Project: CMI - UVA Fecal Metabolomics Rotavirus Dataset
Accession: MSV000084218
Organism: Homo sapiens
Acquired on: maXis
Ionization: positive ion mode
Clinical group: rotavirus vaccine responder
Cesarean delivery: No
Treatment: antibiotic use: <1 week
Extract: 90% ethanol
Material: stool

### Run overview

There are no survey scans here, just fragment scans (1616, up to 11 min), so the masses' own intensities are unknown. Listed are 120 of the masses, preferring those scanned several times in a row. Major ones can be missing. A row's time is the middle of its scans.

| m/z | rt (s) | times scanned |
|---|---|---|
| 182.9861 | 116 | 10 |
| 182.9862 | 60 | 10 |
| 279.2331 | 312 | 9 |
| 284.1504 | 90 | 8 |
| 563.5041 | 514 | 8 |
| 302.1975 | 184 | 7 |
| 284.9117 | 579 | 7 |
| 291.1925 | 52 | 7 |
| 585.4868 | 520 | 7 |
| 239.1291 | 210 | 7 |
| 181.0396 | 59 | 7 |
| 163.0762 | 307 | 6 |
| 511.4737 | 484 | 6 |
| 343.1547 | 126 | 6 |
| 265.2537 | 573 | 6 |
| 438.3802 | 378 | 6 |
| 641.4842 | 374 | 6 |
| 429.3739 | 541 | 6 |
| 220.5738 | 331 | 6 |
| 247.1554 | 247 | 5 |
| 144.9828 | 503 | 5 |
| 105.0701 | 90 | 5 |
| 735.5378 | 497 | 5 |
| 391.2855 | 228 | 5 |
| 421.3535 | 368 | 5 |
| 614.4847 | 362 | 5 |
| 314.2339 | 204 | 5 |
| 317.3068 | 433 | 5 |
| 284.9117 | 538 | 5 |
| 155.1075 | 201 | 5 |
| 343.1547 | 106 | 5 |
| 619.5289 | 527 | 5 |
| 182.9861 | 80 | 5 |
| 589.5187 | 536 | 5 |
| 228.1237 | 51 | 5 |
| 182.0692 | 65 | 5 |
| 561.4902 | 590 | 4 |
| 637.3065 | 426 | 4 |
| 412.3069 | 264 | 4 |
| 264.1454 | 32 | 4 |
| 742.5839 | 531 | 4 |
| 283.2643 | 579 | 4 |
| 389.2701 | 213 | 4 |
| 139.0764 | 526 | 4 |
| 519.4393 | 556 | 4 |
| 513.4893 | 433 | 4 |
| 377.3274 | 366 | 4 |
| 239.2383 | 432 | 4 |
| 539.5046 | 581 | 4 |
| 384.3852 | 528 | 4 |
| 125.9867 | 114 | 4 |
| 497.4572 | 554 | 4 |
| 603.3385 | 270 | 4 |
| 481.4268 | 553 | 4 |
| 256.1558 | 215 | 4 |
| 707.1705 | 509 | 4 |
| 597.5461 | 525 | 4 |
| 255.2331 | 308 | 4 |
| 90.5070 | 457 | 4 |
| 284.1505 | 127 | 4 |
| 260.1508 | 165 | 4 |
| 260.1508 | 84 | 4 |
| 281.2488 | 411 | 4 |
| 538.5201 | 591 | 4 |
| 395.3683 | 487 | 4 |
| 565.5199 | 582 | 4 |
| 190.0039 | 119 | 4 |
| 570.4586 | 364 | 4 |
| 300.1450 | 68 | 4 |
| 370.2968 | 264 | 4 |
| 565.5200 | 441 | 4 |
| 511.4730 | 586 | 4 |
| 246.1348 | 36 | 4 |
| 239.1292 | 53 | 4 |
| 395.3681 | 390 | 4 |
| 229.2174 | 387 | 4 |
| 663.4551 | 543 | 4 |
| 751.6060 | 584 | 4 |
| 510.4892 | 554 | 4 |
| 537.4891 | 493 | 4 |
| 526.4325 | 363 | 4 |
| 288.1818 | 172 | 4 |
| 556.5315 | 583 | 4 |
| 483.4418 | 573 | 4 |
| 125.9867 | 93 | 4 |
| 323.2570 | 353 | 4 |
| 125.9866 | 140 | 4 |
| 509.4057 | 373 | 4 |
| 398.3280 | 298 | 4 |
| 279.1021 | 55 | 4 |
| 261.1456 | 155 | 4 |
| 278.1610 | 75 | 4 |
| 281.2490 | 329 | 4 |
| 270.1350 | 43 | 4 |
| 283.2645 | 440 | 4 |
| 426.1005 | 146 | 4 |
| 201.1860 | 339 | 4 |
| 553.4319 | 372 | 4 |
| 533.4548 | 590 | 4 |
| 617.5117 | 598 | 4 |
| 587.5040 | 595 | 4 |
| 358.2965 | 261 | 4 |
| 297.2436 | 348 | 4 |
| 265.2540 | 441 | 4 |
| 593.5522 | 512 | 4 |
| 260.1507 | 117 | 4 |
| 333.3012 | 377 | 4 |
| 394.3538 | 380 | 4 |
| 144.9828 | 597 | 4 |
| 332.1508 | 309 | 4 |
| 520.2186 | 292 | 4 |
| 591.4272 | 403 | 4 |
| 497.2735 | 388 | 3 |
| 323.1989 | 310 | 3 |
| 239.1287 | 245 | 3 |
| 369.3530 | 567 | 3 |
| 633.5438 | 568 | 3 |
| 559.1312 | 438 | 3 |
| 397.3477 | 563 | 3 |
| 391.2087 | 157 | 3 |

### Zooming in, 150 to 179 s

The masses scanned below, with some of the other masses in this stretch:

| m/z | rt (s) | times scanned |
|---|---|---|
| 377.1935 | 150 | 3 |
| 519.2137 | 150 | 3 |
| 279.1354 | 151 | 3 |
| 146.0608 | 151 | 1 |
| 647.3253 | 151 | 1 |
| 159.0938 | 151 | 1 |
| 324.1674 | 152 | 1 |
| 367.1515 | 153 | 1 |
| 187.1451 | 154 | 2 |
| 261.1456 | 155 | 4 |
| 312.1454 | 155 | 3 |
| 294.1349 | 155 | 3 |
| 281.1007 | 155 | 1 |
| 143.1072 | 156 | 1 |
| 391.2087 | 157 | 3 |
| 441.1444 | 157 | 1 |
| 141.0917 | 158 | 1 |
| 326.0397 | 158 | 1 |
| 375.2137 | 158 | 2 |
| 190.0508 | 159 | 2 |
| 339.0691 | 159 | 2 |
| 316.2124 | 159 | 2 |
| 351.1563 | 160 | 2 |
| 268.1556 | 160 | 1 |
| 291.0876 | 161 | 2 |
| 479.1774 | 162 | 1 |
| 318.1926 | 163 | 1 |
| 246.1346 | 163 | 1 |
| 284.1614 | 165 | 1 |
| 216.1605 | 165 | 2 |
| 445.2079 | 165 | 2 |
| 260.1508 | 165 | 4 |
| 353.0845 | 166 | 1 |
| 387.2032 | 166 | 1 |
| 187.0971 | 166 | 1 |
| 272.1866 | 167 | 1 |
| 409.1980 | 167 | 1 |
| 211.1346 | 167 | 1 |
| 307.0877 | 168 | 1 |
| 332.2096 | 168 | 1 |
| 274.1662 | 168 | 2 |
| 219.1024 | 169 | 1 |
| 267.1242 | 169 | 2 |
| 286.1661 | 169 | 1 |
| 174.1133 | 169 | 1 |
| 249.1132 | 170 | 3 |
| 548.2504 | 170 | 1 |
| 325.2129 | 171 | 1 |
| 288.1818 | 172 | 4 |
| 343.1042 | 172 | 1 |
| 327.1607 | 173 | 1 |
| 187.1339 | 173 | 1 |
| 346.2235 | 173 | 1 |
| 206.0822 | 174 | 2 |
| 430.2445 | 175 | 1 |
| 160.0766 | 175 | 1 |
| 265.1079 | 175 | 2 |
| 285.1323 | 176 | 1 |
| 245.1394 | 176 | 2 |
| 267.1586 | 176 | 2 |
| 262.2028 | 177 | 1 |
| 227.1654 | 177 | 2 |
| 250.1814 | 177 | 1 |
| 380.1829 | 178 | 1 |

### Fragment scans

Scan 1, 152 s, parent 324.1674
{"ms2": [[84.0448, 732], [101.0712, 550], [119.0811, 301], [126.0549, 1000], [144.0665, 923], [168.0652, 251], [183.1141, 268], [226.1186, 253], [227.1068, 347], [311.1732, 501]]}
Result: Fragments with one fitting formula: 144.0665 C6H10NO3+, 119.0811 C4H11N2O2+, 101.0712 C4H9N2O+, 84.0448 C4H6NO+. Often a marker: 84.0448 (glutamate or glutamine fragment); isomers are possible. Tentative formulas, best first: C14H22N5O4+, score 0.11.

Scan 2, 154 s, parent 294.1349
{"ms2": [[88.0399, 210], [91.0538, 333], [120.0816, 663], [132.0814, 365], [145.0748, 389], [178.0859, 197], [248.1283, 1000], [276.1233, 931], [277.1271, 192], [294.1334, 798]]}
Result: Ion formula C15H20NO5+; adduct and structure open. Estimated probability 0.99.
Fragment ions: 88.0399 C3H6NO2+; 91.0538 C7H7+; 120.0816 C8H10N+; 132.0814 C9H10N+; 178.0859 C10H12NO2+; 248.1283 C14H18NO3+ loss of CH2O2; 276.1233 C15H18NO4+ loss of H2O; 294.1334 C15H20NO5+ (precursor)

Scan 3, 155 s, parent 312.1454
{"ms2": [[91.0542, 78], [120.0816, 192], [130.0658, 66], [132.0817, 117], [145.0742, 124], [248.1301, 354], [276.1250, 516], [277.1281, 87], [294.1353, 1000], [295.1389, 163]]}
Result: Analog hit: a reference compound | O=CC(NC(Cc1ccccc1)C(=O)O)C(O)C(O)C(O)CO | [M+H]+ | delta -15.9949 | -O. (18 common, 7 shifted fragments) So [M+H]+ of C15H21NO6. Treat the relationship as a lead only.
Fragment ions: 91.0542 C7H7+; 120.0816 C8H10N+; 130.0658 C9H8N+; 132.0817 C9H10N+; 248.1301 C14H18NO3+ loss of CH2O2 + H2O; 276.1250 C15H18NO4+ loss of 2 H2O; 294.1353 C15H20NO5+ loss of H2O

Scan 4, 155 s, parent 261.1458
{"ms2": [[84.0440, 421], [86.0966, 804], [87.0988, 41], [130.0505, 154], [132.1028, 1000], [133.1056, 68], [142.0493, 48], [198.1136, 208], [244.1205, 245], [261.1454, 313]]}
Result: Level 2: gamma-Glutamylleucine | C11H20N2O5 | [M+H]+ | CC(C)CC(N=C(O)CCC(N)C(=O)O)C(=O)O Isomers are not excluded. (Organic acids and derivatives / Carboxylic acids and derivatives).
Fragment ions: 84.0440 C4H6NO+; 86.0966 C5H12N+; 130.0505 C5H8NO3+; 132.1028 C6H14NO2+; 198.1136 C10H16NO3+ loss of CH5NO2; 244.1205 C11H18NO5+ loss of NH3; 261.1454 C11H21N2O5+ (precursor)

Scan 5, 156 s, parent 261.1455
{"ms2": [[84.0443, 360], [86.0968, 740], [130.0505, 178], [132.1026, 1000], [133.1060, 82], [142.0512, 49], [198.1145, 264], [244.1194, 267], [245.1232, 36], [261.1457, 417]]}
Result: C11H20N2O5, seen as [M+H]+. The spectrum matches gamma-Glutamylleucine, CC(C)CC(N=C(O)CCC(N)C(=O)O)C(=O)O (MSI level 2). No standard was run, so an isomer is possible. Belongs to Organic acids and derivatives > Carboxylic acids and derivatives.
Fragment ions: 84.0443 C4H6NO+; 86.0968 C5H12N+; 130.0505 C5H8NO3+; 132.1026 C6H14NO2+; 142.0512 C6H8NO3+; 198.1145 C10H16NO3+ loss of CH5NO2; 244.1194 C11H18NO5+ loss of NH3; 261.1457 C11H21N2O5+ (precursor)

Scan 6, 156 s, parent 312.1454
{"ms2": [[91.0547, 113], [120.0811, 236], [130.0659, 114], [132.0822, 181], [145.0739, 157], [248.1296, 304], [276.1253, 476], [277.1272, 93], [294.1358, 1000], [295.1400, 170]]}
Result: Ion C15H22NO6+, likely [M+H]+ of C15H21NO6; structure open. Estimated probability 0.99.
Fragment ions: 91.0547 C7H7+; 120.0811 C8H10N+; 130.0659 C9H8N+; 132.0822 C9H10N+; 248.1296 C14H18NO3+ loss of CH2O2 + H2O; 276.1253 C15H18NO4+ loss of 2 H2O; 294.1358 C15H20NO5+ loss of H2O
Ranked candidates for C15H21NO6 [M+H]+: CC1OC(O)(CNC(Cc2ccccc2)C(=O)O)C(O)C1O (in silico) 0.13; not listed 0.87

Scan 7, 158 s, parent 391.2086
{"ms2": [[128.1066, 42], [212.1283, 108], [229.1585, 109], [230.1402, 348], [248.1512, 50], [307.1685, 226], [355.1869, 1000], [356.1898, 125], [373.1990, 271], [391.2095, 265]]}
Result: Ion C17H31N2O8+, likely [M+H]+ of C17H30N2O8; structure open. Estimated probability 0.90. Likely class: Carboxylic acids and derivatives.
Fragment ions: 128.1066 C7H14NO+; 212.1283 C11H18NO3+; 229.1585 C16H21O+; 230.1402 C11H20NO4+; 248.1512 C11H22NO5+; 307.1685 C16H23N2O4+; 355.1869 C17H27N2O6+ loss of 2 H2O; 373.1990 C17H29N2O7+ loss of H2O; 391.2095 C17H31N2O8+ (precursor)
Ranked candidates for C17H30N2O8 [M+H]+: CC(C)CC(NCC(=O)C(O)C(O)C(O)CO)C(=O)N1CCCC1C(=O)O (in silico) 0.17; CCC(C)C(NCC(=O)C(O)C(O)C(O)CO)C(=O)N1CCCC1C(=O)O (in silico) 0.03; not listed 0.80

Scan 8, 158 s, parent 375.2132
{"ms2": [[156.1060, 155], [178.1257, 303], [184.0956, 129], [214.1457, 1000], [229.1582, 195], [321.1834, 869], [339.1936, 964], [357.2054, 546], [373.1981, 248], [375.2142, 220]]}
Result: Ion formula C17H31N2O7+; adduct and structure open. May be an in-source fragment. Estimated probability 0.96.
Fragment ions: 214.1457 C11H20NO3+; 229.1582 C16H21O+; 321.1834 C17H25N2O4+ loss of 3 H2O; 339.1936 C17H27N2O5+ loss of 2 H2O; 357.2054 C17H29N2O6+ loss of H2O; 375.2142 C17H31N2O7+ (precursor)

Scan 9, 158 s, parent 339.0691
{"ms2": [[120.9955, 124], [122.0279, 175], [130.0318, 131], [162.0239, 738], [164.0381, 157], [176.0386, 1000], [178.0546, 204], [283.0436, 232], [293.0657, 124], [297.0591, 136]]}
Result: Ion C11H19N2O6S2+, likely [M+H]+ of C11H18N2O6S2; structure open. Estimated probability 0.99. Likely class: Carboxylic acids and derivatives.
Fragment ions: 120.9955 C3H5O3S+; 122.0279 C3H8NO2S+; 130.0318 C5H8NOS+; 164.0381 C5H10NO3S+; 176.0386 C6H10NO3S+; 178.0546 C6H12NO3S+; 283.0436 C8H15N2O5S2+ loss of C3H4O; 297.0591 C9H17N2O5S2+ loss of C2H2O
Ranked candidates for C11H18N2O6S2 [M+H]+: CCC(=O)NC(CSSCC(NC(C)=O)C(=O)O)C(=O)O (in silico) 0.24; not listed 0.76

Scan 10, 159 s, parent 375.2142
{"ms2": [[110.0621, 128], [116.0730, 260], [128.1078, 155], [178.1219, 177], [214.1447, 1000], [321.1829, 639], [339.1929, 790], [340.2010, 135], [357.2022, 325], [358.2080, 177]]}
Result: Ion formula C17H31N2O7+; adduct and structure open. Estimated probability 0.99. Likely class: Carboxylic acids and derivatives. May be an in-source fragment.
Fragment ions: 128.1078 C7H14NO+; 214.1447 C11H20NO3+; 321.1829 C17H25N2O4+ loss of 3 H2O; 339.1929 C17H27N2O5+ loss of 2 H2O; 340.2010 C17H28N2O5+•; 357.2022 C17H29N2O6+ loss of H2O

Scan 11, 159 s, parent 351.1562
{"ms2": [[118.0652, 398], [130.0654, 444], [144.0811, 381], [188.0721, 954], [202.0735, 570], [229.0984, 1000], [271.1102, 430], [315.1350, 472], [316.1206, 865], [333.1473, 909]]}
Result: Ion C17H23N2O6+, likely [M+H]+ of C17H22N2O6; structure open. Estimated probability 0.98.
Fragment ions: 118.0652 C8H8N+; 130.0654 C9H8N+; 144.0811 C10H10N+; 188.0721 C11H10NO2+; 202.0735 C11H10N2O2+•; 229.0984 C13H13N2O2+; 271.1102 C15H15N2O3+; 315.1350 C17H19N2O4+ loss of 2 H2O; 316.1206 C17H18NO5+ loss of H2O + NH3; 333.1473 C17H21N2O5+ loss of H2O

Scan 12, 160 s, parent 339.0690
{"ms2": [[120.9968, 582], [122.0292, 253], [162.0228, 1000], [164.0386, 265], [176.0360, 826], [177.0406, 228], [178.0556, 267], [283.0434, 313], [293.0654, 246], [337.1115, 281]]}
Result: Ion C11H19N2O6S2+, likely [M+H]+ of C11H18N2O6S2; structure open. Estimated probability 0.92. Likely class: Carboxylic acids and derivatives. A better scan would help confirm this.
Fragment ions: 120.9968 C3H5O3S+; 162.0228 C5H8NO3S+; 164.0386 C5H10NO3S+; 176.0360 C9H6NO3+; 178.0556 C9H10N2S+•; 283.0434 C8H15N2O5S2+ loss of C3H4O; 293.0654 C10H17N2O4S2+ loss of CH2O2
Ranked candidates for C11H18N2O6S2 [M+H]+: CCC(=O)NC(CSSCC(NC(C)=O)C(=O)O)C(=O)O (in silico) 0.22; not listed 0.78

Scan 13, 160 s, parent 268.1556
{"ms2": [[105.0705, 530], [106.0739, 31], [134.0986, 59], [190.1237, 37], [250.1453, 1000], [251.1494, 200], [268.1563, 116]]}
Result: Ion C14H22NO4+, likely [M+H]+ of C14H21NO4; structure open. Estimated probability 0.96.
Fragment ions: 105.0705 C8H9+; 250.1453 C14H20NO3+ loss of H2O; 268.1563 C14H22NO4+ (precursor)
Ranked candidates for C14H21NO4 [M+H]+: CC1OC(O)C(NCCc2ccccc2)C(O)C1O (in silico) 0.11; 2-methyl-6-(2-phenylethylamino)oxane-3,4,5-triol, CC1OC(NCCc2ccccc2)C(O)C(O)C1O 0.05; not listed 0.84

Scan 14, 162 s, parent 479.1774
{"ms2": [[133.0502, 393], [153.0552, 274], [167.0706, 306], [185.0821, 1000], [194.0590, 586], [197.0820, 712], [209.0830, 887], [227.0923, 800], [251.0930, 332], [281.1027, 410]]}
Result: No annotation.

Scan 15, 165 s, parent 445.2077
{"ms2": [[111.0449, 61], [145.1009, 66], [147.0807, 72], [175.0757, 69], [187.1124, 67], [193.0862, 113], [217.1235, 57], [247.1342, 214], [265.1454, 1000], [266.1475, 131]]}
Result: Level 2: C21H32O10 | [M+H]+ | O=C(O)C=C(C)C=CC1(O)C2(C)COC1(C)CC(OC1OC(CO)C(O)C(O)C1O)C2 A positional isomer or stereoisomer could give the same spectrum.
Fragment ions: 111.0449 C6H7O2+; 145.1009 C11H13+; 147.0807 C10H11O+; 175.0757 C11H11O2+; 187.1124 C13H15O+; 193.0862 C11H13O3+; 217.1235 C14H17O2+; 247.1342 C15H19O3+; 265.1454 C15H21O4+

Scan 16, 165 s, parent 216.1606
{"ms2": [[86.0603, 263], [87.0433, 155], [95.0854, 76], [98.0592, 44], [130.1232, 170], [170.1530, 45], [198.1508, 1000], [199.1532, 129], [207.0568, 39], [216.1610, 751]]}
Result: Ion C11H22NO3+, likely [M+H]+ of C11H21NO3; structure open. Estimated probability 0.90. Likely class: Carboxylic acids and derivatives.
Fragment ions: 86.0603 C4H8NO+; 95.0854 C7H11+; 130.1232 C7H16NO+ loss of C4H6O2; 198.1508 C11H20NO2+ loss of H2O; 216.1610 C11H22NO3+ (precursor)

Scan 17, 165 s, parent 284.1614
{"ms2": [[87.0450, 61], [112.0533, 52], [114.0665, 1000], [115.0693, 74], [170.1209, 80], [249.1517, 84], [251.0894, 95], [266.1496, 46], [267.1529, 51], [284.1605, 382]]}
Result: Tentative formulas, best first: C13H22N3O4+, score 0.56. If right, neutral C13H21N3O4, [M+H]+. Assuming C13H22N3O4+: fragment formulas: 266.1496 C13H20N3O3+, 114.0665 C4H8N3O+, 87.0450 C4H7O2+.

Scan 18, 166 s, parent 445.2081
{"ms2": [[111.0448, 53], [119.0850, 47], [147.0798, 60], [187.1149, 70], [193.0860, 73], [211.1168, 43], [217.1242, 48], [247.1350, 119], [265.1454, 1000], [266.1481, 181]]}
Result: C21H32O10, [M+H]+: CC(C=CC1(O)C2(C)COC1(C)CC(OC1OC(CO)C(O)C(O)C1O)C2)=CC(=O)O or an isomer (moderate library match).
Fragment ions: 111.0448 C6H7O2+; 119.0850 C9H11+; 193.0860 C11H13O3+; 217.1242 C14H17O2+; 247.1350 C15H19O3+; 265.1454 C15H21O4+

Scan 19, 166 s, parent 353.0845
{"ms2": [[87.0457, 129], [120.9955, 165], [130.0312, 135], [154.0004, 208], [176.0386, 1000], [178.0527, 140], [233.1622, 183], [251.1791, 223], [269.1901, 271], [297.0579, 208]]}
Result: Best ion formula, uncertain: C12H21N2O6S2+. Estimated probability 0.58.
Fragment ions: 120.9955 C3H5O3S+; 154.0004 C3H8NO2S2+; 176.0386 C6H10NO3S+; 297.0579 C9H17N2O5S2+ loss of C3H4O
Ranked candidates for C12H20N2O6S2 [M+H]+: COC(=O)C(CSSCC(NC(C)=O)C(=O)OC)NC(C)=O 0.50; not listed 0.50

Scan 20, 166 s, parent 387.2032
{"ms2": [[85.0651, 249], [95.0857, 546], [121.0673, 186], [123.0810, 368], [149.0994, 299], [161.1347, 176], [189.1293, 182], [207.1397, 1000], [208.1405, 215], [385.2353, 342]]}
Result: Ion C19H31O8+, likely [M+H]+ of C19H30O8; structure open. Estimated probability 0.78.
Fragment ions: 85.0651 C5H9O+; 95.0857 C7H11+; 123.0810 C8H11O+; 189.1293 C13H17O+; 207.1397 C13H19O2+
Ranked candidates for C19H30O8 [M+H]+: Citroside A, CC(=O)C=C=C1C(C)(C)CC(O)CC1(C)OC1OC(CO)C(O)C(O)C1O 0.12; CC1=CC(=O)CC(C)(C)C1=CC(O)C(C)OC1OC(CO)C(O)C(O)C1O 0.09; Macarangioside D, CC(C=CC1C(CO)=CC(=O)CC1(C)C)OC1OC(CO)C(O)C(O)C1O 0.09; not listed 0.70

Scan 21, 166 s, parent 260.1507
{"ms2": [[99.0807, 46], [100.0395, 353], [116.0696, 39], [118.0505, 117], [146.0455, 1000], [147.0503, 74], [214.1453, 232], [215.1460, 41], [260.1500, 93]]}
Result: Ion C12H22NO5+, likely [M+H]+ of C12H21NO5; structure open. Estimated probability 0.98. Likely class: Carboxylic acids and derivatives.
Fragment ions: 99.0807 C6H11O+; 100.0395 C4H6NO2+; 118.0505 C4H8NO3+; 146.0455 C5H8NO4+; 214.1453 C11H20NO3+ loss of CH2O2; 260.1500 C12H22NO5+ (precursor)
Ranked candidates for C12H21NO5 [M+H]+: CCCCCC(=O)CC(NC(C)C(=O)O)C(=O)O (in silico) 0.20; not listed 0.80

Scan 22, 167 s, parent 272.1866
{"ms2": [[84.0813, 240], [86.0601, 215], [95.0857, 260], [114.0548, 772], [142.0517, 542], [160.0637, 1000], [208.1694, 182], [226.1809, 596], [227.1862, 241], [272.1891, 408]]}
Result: Ion C14H26NO4+, likely [M+H]+ of C14H25NO4; structure open. Estimated probability 0.77. Likely class: Carboxylic acids and derivatives.
Fragment ions: 84.0813 C5H10N+; 86.0601 C4H8NO+; 95.0857 C7H11+; 114.0548 C5H8NO2+; 208.1694 C13H22NO+ loss of CH2O2 + H2O; 226.1809 C13H24NO2+ loss of CH2O2; 272.1891 C14H26NO4+ (precursor)

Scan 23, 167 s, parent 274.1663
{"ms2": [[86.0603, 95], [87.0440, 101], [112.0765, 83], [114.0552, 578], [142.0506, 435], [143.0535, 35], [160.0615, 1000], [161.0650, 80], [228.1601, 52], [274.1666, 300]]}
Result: Ion C13H24NO5+, likely [M+H]+ of C13H23NO5; structure open. Estimated probability 0.99. Likely class: Carboxylic acids and derivatives.
Fragment ions: 86.0603 C4H8NO+; 87.0440 C4H7O2+; 112.0765 C6H10NO+; 114.0552 C5H8NO2+; 142.0506 C6H8NO3+; 160.0615 C6H10NO4+; 228.1601 C12H22NO3+ loss of CH2O2; 274.1666 C13H24NO5+ (precursor)
Ranked candidates for C13H23NO5 [M+H]+: CCCCCC(=O)CC(NCCCC(=O)O)C(=O)O (in silico) 0.21; not listed 0.79

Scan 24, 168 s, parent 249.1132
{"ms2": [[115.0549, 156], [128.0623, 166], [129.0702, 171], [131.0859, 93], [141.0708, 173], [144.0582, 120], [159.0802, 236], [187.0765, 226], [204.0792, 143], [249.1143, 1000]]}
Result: Ion formula C14H17O4+; adduct and structure open. Estimated probability 1.00.
Fragment ions: 115.0549 C9H7+; 128.0623 C10H8+•; 129.0702 C10H9+; 131.0859 C10H11+; 141.0708 C11H9+; 144.0582 C10H8O+•; 159.0802 C11H11O+ loss of C3H6O3; 187.0765 C12H11O2+ loss of C2H6O2; 204.0792 C12H12O3+•; 249.1143 C14H17O4+ (precursor)

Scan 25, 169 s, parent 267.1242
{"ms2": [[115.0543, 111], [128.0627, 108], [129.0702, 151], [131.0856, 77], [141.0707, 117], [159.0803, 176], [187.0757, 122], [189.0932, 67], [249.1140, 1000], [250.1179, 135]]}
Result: Ion C14H19O5+, likely [M+H]+ of C14H18O5; structure open. Estimated probability 0.97.
Fragment ions: 115.0543 C9H7+; 128.0627 C10H8+•; 129.0702 C10H9+; 131.0856 C10H11+; 141.0707 C11H9+; 159.0803 C11H11O+; 187.0757 C12H11O2+; 249.1140 C14H17O4+ loss of H2O

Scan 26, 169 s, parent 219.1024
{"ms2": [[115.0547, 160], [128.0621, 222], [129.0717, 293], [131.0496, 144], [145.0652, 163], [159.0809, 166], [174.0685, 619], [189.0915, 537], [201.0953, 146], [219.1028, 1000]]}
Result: Ion formula C13H15O3+; adduct and structure open. Estimated probability 1.00.
Fragment ions: 115.0547 C9H7+; 128.0621 C10H8+•; 131.0496 C9H7O+ loss of C4H8O2; 145.0652 C10H9O+ loss of C3H6O2; 159.0809 C11H11O+ loss of C2H4O2; 174.0685 C11H10O2+•; 189.0915 C12H13O2+ loss of CH2O; 219.1028 C13H15O3+ (precursor)

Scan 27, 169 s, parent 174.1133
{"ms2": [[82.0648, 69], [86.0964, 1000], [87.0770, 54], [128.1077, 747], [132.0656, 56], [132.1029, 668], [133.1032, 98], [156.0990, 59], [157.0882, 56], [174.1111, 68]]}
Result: Level 2: N-acetyl-l-leucine | C8H15NO3 | [M+H]+ | C(C)(C)CC(NC(C)=O)C(=O)O Ambiguous: N-Acetyl-D-allo-isoleucine (CCC(C)C(NC(C)=O)C(=O)O) fits too. Class: Organic acids and derivatives > Carboxylic acids and derivatives.
Fragment ions: 86.0964 C5H12N+ loss of C3H4O3; 128.1077 C7H14NO+ loss of CH2O2; 132.1029 C6H14NO2+ loss of C2H2O; 174.1111 C8H16NO3+ (precursor)

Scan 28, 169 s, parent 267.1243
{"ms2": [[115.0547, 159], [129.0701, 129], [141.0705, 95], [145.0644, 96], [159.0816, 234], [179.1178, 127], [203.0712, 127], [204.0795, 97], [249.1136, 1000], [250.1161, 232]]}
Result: Ion formula C14H19O5+; adduct and structure open. Estimated probability 0.97.
Fragment ions: 115.0547 C9H7+; 129.0701 C10H9+; 141.0705 C11H9+; 145.0644 C10H9O+; 159.0816 C11H11O+; 203.0712 C12H11O3+; 249.1136 C14H17O4+ loss of H2O

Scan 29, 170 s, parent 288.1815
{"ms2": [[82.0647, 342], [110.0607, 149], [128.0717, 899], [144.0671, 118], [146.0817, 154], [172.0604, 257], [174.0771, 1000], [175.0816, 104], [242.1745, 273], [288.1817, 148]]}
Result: Ion formula C14H26NO5+; adduct and structure open. Estimated probability 1.00.
Fragment ions: 82.0647 C5H8N+; 110.0607 C6H8NO+; 128.0717 C6H10NO2+; 144.0671 C6H10NO3+; 146.0817 C6H12NO3+; 172.0604 C7H10NO4+; 174.0771 C7H12NO4+; 242.1745 C13H24NO3+ loss of CH2O2; 288.1817 C14H26NO5+ (precursor)

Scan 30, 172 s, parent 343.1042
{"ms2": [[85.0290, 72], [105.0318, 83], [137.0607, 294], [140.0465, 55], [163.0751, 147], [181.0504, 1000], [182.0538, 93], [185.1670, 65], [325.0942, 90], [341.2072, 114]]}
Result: Tentatively COc1cc(C(=O)OCC2OC(O)C(O)C(O)C2O)cc(OC)c1O or a related isomer (C15H20O10, [M+H-H2O]+). Estimated probability 0.51.
Fragment ions: 85.0290 C4H5O2+; 137.0607 C8H9O2+; 163.0751 C10H11O2+; 181.0504 C9H9O4+; 325.0942 C15H17O8+ loss of H2O
Ranked candidates for C15H20O10 [M+H-H2O]+: COc1cc(C(=O)OCC2OC(O)C(O)C(O)C2O)cc(OC)c1O 0.31; Benzoic acid + 1O, 2MeO, O-Hex, COc1cc(C(=O)OC2OC(CO)C(O)C(O)C2O)cc(OC)c1O 0.09; Glucosyringic acid, COc1cc(C(=O)O)cc(OC)c1OC1OC(CO)C(O)C(O)C1O 0.07; COc1cc(C(=O)OC2C(O)OC(CO)C(O)C2O)cc(OC)c1O 0.03; not listed 0.50

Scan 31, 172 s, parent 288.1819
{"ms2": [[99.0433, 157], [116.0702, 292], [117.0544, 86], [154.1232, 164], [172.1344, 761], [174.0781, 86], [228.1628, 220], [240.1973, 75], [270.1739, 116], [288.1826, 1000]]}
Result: Ion formula C14H26NO5+; adduct and structure open. Estimated probability 0.99.
Fragment ions: 116.0702 C5H10NO2+; 117.0544 C5H9O3+; 154.1232 C9H16NO+; 172.1344 C9H18NO2+; 288.1826 C14H26NO5+ (precursor)

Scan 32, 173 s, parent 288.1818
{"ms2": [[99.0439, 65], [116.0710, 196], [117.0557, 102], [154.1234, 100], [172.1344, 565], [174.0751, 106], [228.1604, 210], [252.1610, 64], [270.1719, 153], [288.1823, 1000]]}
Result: Ion formula C14H26NO5+; adduct and structure open. Estimated probability 0.99.
Fragment ions: 99.0439 C5H7O2+; 116.0710 C5H10NO2+; 117.0557 C5H9O3+; 154.1234 C9H16NO+; 172.1344 C9H18NO2+; 228.1604 C12H22NO3+ loss of C2H4O2; 252.1610 C14H22NO3+ loss of 2 H2O; 270.1719 C14H24NO4+ loss of H2O; 288.1823 C14H26NO5+ (precursor)

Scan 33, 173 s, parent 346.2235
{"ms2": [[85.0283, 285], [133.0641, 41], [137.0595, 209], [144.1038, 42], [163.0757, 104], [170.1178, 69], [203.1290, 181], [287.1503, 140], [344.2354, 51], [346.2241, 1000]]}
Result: CAR 10:1;O2, C17H31NO6, [M+H]+; acylcarnitine by its class-specific fragments. Only the carbons, unsaturation and extra oxygens of the chain are known.
Fragment ions: 85.0283 C4H5O2+; 137.0595 C8H9O2+; 163.0757 C10H11O2+; 170.1178 C9H16NO2+; 203.1290 C10H19O4+; 287.1503 C14H23O6+ loss of C3H9N; 346.2241 C17H32NO6+ (precursor)

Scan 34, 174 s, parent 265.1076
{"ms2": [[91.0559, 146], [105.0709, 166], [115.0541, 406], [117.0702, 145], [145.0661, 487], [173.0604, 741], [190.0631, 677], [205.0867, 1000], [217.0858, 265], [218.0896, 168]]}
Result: Ion formula C14H17O5+; adduct and structure open. Estimated probability 0.99.
Fragment ions: 105.0709 C8H9+; 115.0541 C9H7+; 117.0702 C9H9+; 145.0661 C10H9O+; 173.0604 C11H9O2+ loss of C3H8O3; 190.0631 C11H10O3+•; 205.0867 C12H13O3+ loss of C2H4O2; 217.0858 C13H13O3+ loss of CH4O2

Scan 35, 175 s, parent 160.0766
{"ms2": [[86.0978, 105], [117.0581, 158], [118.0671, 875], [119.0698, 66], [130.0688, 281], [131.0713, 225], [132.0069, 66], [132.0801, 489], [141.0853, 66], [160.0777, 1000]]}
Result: Ion formula C10H10NO+; adduct and structure open. May be an in-source fragment.

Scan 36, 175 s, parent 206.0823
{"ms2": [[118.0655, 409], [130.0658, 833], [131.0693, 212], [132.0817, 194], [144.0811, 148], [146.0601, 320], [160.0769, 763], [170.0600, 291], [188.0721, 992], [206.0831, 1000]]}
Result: [M+H]+ of Indolelactic acid (C11H11NO3); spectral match. O=C(O)C(O)Cc1c[nH]c2ccccc12. (Indoles and derivatives).
Fragment ions: 118.0655 C8H8N+ (piece *c1c[nH]c2ccccc12); 130.0658 C9H8N+ indolylmethyl (quinolinium); 132.0817 C9H10N+ (piece *Cc1c[nH]c2ccccc12); 144.0811 C10H10N+ loss of CH2O3; 146.0601 C9H8NO+ loss of C2H4O2; 160.0769 C10H10NO+ loss of CH2O2; 170.0600 C11H8NO+ loss of 2 H2O; 188.0721 C11H10NO2+ loss of H2O; 206.0831 C11H12NO3+ (precursor)

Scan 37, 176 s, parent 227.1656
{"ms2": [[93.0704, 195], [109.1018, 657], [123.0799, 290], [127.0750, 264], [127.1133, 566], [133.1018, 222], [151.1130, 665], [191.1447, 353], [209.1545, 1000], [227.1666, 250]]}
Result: Ion formula C13H23O3+; adduct and structure open. Estimated probability 1.00.
Fragment ions: 93.0704 C7H9+; 109.1018 C8H13+; 123.0799 C8H11O+; 127.0750 C7H11O2+; 133.1018 C10H13+; 151.1130 C10H15O+ loss of C3H8O2; 191.1447 C13H19O+ loss of 2 H2O; 209.1545 C13H21O2+ loss of H2O; 227.1666 C13H23O3+ (precursor)

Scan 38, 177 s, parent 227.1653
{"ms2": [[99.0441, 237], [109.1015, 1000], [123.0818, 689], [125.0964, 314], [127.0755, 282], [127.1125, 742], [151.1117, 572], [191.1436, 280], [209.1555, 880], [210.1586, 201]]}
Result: Ion formula C13H23O3+; adduct and structure open. Estimated probability 1.00.
Fragment ions: 99.0441 C5H7O2+; 109.1015 C8H13+; 123.0818 C8H11O+; 125.0964 C8H13O+; 127.0755 C7H11O2+; 127.1125 C8H15O+; 151.1117 C10H15O+ loss of C3H8O2; 191.1436 C13H19O+ loss of 2 H2O; 209.1555 C13H21O2+ loss of H2O

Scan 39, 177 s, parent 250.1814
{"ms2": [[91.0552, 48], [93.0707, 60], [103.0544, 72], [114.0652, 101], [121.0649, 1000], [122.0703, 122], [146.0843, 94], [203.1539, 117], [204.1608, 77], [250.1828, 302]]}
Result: Ion formula C15H24NO2+; adduct and structure open. Estimated probability 0.99.
Fragment ions: 91.0552 C7H7+; 93.0707 C7H9+; 103.0544 C8H7+; 121.0649 C8H9O+; 250.1828 C15H24NO2+ (precursor)

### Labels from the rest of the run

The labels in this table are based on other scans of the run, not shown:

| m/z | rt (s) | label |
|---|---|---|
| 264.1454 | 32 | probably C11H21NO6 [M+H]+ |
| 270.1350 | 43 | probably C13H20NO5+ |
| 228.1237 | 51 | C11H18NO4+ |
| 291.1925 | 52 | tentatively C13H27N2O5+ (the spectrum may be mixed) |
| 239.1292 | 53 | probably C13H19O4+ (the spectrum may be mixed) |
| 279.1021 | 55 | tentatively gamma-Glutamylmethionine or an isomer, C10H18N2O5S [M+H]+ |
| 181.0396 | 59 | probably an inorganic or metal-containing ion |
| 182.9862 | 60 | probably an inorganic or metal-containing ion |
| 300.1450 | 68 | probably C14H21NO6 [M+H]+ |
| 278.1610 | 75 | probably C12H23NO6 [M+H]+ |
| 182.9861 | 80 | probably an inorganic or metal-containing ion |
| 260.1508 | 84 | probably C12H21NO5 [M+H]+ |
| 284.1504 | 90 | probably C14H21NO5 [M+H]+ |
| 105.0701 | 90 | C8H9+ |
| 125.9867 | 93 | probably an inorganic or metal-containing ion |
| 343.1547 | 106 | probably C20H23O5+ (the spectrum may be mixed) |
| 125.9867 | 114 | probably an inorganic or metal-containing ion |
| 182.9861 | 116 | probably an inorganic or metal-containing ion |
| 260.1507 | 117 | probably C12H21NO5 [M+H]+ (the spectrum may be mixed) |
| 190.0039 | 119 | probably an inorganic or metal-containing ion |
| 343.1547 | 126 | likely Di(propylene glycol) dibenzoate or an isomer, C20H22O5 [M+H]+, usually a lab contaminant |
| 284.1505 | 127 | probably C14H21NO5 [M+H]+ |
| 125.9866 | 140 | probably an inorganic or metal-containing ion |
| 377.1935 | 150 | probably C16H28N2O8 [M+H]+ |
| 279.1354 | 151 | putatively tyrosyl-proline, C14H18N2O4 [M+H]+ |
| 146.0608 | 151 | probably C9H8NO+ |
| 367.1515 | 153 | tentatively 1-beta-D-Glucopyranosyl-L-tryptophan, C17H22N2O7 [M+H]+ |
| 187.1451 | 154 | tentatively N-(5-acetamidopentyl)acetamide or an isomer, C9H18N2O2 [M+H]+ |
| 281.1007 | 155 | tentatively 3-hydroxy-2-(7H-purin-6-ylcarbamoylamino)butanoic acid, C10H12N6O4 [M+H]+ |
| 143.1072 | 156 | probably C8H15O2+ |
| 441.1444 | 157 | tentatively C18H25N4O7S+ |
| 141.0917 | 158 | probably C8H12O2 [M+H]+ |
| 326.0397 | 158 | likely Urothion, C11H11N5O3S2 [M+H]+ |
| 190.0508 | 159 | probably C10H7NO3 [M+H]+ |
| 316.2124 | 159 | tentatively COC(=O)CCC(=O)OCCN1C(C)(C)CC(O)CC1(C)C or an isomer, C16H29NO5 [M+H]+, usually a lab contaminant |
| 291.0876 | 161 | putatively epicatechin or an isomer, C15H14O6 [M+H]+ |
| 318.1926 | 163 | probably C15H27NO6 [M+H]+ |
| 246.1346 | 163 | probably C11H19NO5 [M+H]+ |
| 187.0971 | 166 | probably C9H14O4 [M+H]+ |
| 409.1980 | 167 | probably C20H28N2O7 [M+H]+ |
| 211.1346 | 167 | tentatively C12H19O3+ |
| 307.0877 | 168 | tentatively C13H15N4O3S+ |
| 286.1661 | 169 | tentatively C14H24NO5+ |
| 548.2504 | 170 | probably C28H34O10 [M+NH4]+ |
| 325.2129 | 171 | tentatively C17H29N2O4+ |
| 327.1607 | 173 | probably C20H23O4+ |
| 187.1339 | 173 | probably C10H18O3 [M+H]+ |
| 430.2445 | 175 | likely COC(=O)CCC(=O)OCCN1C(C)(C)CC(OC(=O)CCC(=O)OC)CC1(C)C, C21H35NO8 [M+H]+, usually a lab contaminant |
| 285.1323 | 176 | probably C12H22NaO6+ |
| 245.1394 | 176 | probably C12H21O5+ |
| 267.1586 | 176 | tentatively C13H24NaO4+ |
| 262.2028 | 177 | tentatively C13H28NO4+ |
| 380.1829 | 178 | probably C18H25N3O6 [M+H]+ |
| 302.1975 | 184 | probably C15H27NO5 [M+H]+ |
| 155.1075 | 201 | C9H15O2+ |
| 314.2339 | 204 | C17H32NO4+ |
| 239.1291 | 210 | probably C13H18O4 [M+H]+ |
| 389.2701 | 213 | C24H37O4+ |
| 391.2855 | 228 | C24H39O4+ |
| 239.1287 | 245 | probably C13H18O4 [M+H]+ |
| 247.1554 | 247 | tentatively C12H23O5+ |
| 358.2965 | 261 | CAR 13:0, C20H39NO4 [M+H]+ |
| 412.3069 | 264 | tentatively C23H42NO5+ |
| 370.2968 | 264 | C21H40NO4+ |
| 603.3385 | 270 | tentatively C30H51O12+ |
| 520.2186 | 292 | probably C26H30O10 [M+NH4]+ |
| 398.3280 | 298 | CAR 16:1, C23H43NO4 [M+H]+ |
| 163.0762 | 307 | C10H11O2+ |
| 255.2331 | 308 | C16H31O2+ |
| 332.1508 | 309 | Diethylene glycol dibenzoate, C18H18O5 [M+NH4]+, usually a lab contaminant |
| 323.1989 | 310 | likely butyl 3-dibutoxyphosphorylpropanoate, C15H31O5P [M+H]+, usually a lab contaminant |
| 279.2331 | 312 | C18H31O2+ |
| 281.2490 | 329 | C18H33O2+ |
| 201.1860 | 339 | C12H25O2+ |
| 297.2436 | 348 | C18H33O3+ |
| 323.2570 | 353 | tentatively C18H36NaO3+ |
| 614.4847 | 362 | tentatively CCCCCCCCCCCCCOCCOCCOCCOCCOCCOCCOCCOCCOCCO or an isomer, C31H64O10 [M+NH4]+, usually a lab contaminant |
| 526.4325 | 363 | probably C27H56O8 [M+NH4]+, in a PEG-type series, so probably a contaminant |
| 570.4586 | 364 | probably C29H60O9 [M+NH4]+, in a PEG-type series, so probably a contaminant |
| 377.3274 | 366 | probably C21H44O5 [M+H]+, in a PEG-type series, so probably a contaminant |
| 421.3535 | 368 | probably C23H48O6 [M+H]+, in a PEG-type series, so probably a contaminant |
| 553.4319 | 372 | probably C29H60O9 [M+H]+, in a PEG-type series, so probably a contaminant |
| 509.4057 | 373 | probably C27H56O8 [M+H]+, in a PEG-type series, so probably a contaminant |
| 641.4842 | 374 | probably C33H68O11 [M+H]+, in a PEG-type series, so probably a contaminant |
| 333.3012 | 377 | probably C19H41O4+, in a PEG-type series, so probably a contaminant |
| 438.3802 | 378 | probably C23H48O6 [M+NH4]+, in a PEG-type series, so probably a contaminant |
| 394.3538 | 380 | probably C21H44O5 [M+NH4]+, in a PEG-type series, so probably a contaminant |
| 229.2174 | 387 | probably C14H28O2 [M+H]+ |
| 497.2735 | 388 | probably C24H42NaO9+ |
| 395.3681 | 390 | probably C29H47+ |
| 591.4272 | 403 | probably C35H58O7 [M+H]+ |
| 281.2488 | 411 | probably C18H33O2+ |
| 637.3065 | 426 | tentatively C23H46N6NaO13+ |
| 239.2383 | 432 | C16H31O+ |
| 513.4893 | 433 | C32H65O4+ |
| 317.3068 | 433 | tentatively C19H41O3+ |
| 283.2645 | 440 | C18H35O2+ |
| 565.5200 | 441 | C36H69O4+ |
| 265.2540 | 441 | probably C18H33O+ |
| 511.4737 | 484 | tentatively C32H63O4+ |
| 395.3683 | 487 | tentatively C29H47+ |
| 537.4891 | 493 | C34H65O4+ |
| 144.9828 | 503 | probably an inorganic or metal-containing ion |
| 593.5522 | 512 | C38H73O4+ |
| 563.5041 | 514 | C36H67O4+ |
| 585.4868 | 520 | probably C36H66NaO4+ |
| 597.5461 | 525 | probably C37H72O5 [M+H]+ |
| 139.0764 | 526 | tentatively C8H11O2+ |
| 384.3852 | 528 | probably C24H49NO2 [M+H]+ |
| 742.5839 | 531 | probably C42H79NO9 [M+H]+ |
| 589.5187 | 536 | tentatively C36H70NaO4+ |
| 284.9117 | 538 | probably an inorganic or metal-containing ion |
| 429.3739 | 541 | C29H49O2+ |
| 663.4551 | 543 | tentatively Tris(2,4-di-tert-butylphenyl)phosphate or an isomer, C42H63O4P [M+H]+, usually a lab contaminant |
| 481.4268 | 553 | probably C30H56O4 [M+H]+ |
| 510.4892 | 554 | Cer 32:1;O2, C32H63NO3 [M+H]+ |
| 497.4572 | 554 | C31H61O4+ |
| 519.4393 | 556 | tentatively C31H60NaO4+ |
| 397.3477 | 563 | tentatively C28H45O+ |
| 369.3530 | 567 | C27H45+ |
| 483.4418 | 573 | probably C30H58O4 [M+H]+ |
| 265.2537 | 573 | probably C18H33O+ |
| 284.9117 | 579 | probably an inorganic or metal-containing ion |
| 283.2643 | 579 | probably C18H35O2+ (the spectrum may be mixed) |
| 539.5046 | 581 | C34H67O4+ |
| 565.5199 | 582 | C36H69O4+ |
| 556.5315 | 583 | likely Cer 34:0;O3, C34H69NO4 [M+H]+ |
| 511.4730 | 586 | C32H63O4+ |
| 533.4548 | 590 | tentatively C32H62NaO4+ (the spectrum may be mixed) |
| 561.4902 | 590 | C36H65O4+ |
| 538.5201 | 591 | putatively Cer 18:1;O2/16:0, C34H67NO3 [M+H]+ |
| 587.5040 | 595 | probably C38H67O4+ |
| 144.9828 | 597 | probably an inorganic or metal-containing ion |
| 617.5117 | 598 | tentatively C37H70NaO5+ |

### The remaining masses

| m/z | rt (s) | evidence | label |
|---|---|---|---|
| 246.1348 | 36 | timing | probably [M+H-H2O]+ of the molecule that gives 264.1454 (C11H21NO6) |
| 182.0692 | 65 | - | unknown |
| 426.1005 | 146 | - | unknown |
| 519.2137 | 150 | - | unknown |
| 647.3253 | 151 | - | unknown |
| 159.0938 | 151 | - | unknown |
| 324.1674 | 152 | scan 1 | unknown |
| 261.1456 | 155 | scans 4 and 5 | putatively gamma-Glutamylleucine or an isomer, C11H20N2O5 [M+H]+ |
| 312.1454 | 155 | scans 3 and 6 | probably C15H21NO6 [M+H]+ |
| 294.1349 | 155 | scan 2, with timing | probably [M+H-H2O]+ of the molecule that gives 312.1454 (C15H21NO6) |
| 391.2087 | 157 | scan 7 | probably C17H30N2O8 [M+H]+ |
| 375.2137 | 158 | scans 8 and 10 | C17H31N2O7+ |
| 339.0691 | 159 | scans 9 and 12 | probably C11H18N2O6S2 [M+H]+ |
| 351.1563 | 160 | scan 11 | probably C17H22N2O6 [M+H]+ |
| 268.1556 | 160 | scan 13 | probably C14H21NO4 [M+H]+ |
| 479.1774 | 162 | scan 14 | unknown |
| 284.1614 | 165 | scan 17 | unknown |
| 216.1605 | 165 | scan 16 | probably C11H21NO3 [M+H]+ |
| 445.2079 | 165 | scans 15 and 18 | putatively CC(C=CC1(O)C2(C)COC1(C)CC(OC1OC(CO)C(O)C(O)C1O)C2)=CC(=O)O or an isomer, C21H32O10 [M+H]+ |
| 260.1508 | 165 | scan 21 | probably C12H21NO5 [M+H]+ |
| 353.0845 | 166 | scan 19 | tentatively C12H21N2O6S2+ |
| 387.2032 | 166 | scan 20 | probably C19H30O8 [M+H]+ |
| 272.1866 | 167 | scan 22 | probably C14H25NO4 [M+H]+ |
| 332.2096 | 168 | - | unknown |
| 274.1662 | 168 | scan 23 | probably C13H23NO5 [M+H]+ |
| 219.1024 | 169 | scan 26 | C13H15O3+ |
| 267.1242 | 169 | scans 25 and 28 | probably C14H18O5 [M+H]+ |
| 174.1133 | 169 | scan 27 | putatively N-acetyl-l-leucine or an isomer, C8H15NO3 [M+H]+ |
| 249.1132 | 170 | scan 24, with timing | probably [M+H-H2O]+ of the molecule that gives 267.1242 (C14H18O5) |
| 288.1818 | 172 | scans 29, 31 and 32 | C14H26NO5+ |
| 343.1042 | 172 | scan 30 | tentatively COc1cc(C(=O)OCC2OC(O)C(O)C(O)C2O)cc(OC)c1O or an isomer, C15H20O10 [M+H-H2O]+ |
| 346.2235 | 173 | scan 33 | CAR 10:1;O2, C17H31NO6 [M+H]+ |
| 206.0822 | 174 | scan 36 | putatively Indolelactic acid, C11H11NO3 [M+H]+ |
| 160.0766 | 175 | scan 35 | probably C10H10NO+ |
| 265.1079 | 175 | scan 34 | C14H17O5+ |
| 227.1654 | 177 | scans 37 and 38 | C13H23O3+ |
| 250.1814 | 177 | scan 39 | C15H24NO2+ |
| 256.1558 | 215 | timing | probably [M+NH4]+ of the molecule that gives 239.1291 (C13H18O4) |
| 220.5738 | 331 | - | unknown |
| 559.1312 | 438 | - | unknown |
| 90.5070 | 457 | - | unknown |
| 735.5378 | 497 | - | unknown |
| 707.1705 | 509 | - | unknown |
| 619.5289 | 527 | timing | probably [M+Na]+ of the molecule that gives 597.5461 (C37H72O5) |
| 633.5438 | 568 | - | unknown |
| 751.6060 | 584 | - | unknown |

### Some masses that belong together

- At 32 s, 2 masses probably come from one molecule, C11H21NO6: 264.1454 [M+H]+ and 246.1348 [M+H-H2O]+.
- At 155 s, 2 masses probably come from one molecule, C15H21NO6: 312.1454 [M+H]+ and 294.1349 [M+H-H2O]+.
- At 169 s, 2 masses probably come from one molecule, C14H18O5: 267.1242 [M+H]+ and 249.1132 [M+H-H2O]+.
- At 210 s, 2 masses probably come from one molecule, C13H18O4: 239.1291 [M+H]+ and 256.1558 [M+NH4]+.
- At 525 s, 2 masses probably come from one molecule, C37H72O5: 597.5461 [M+H]+ and 619.5289 [M+Na]+.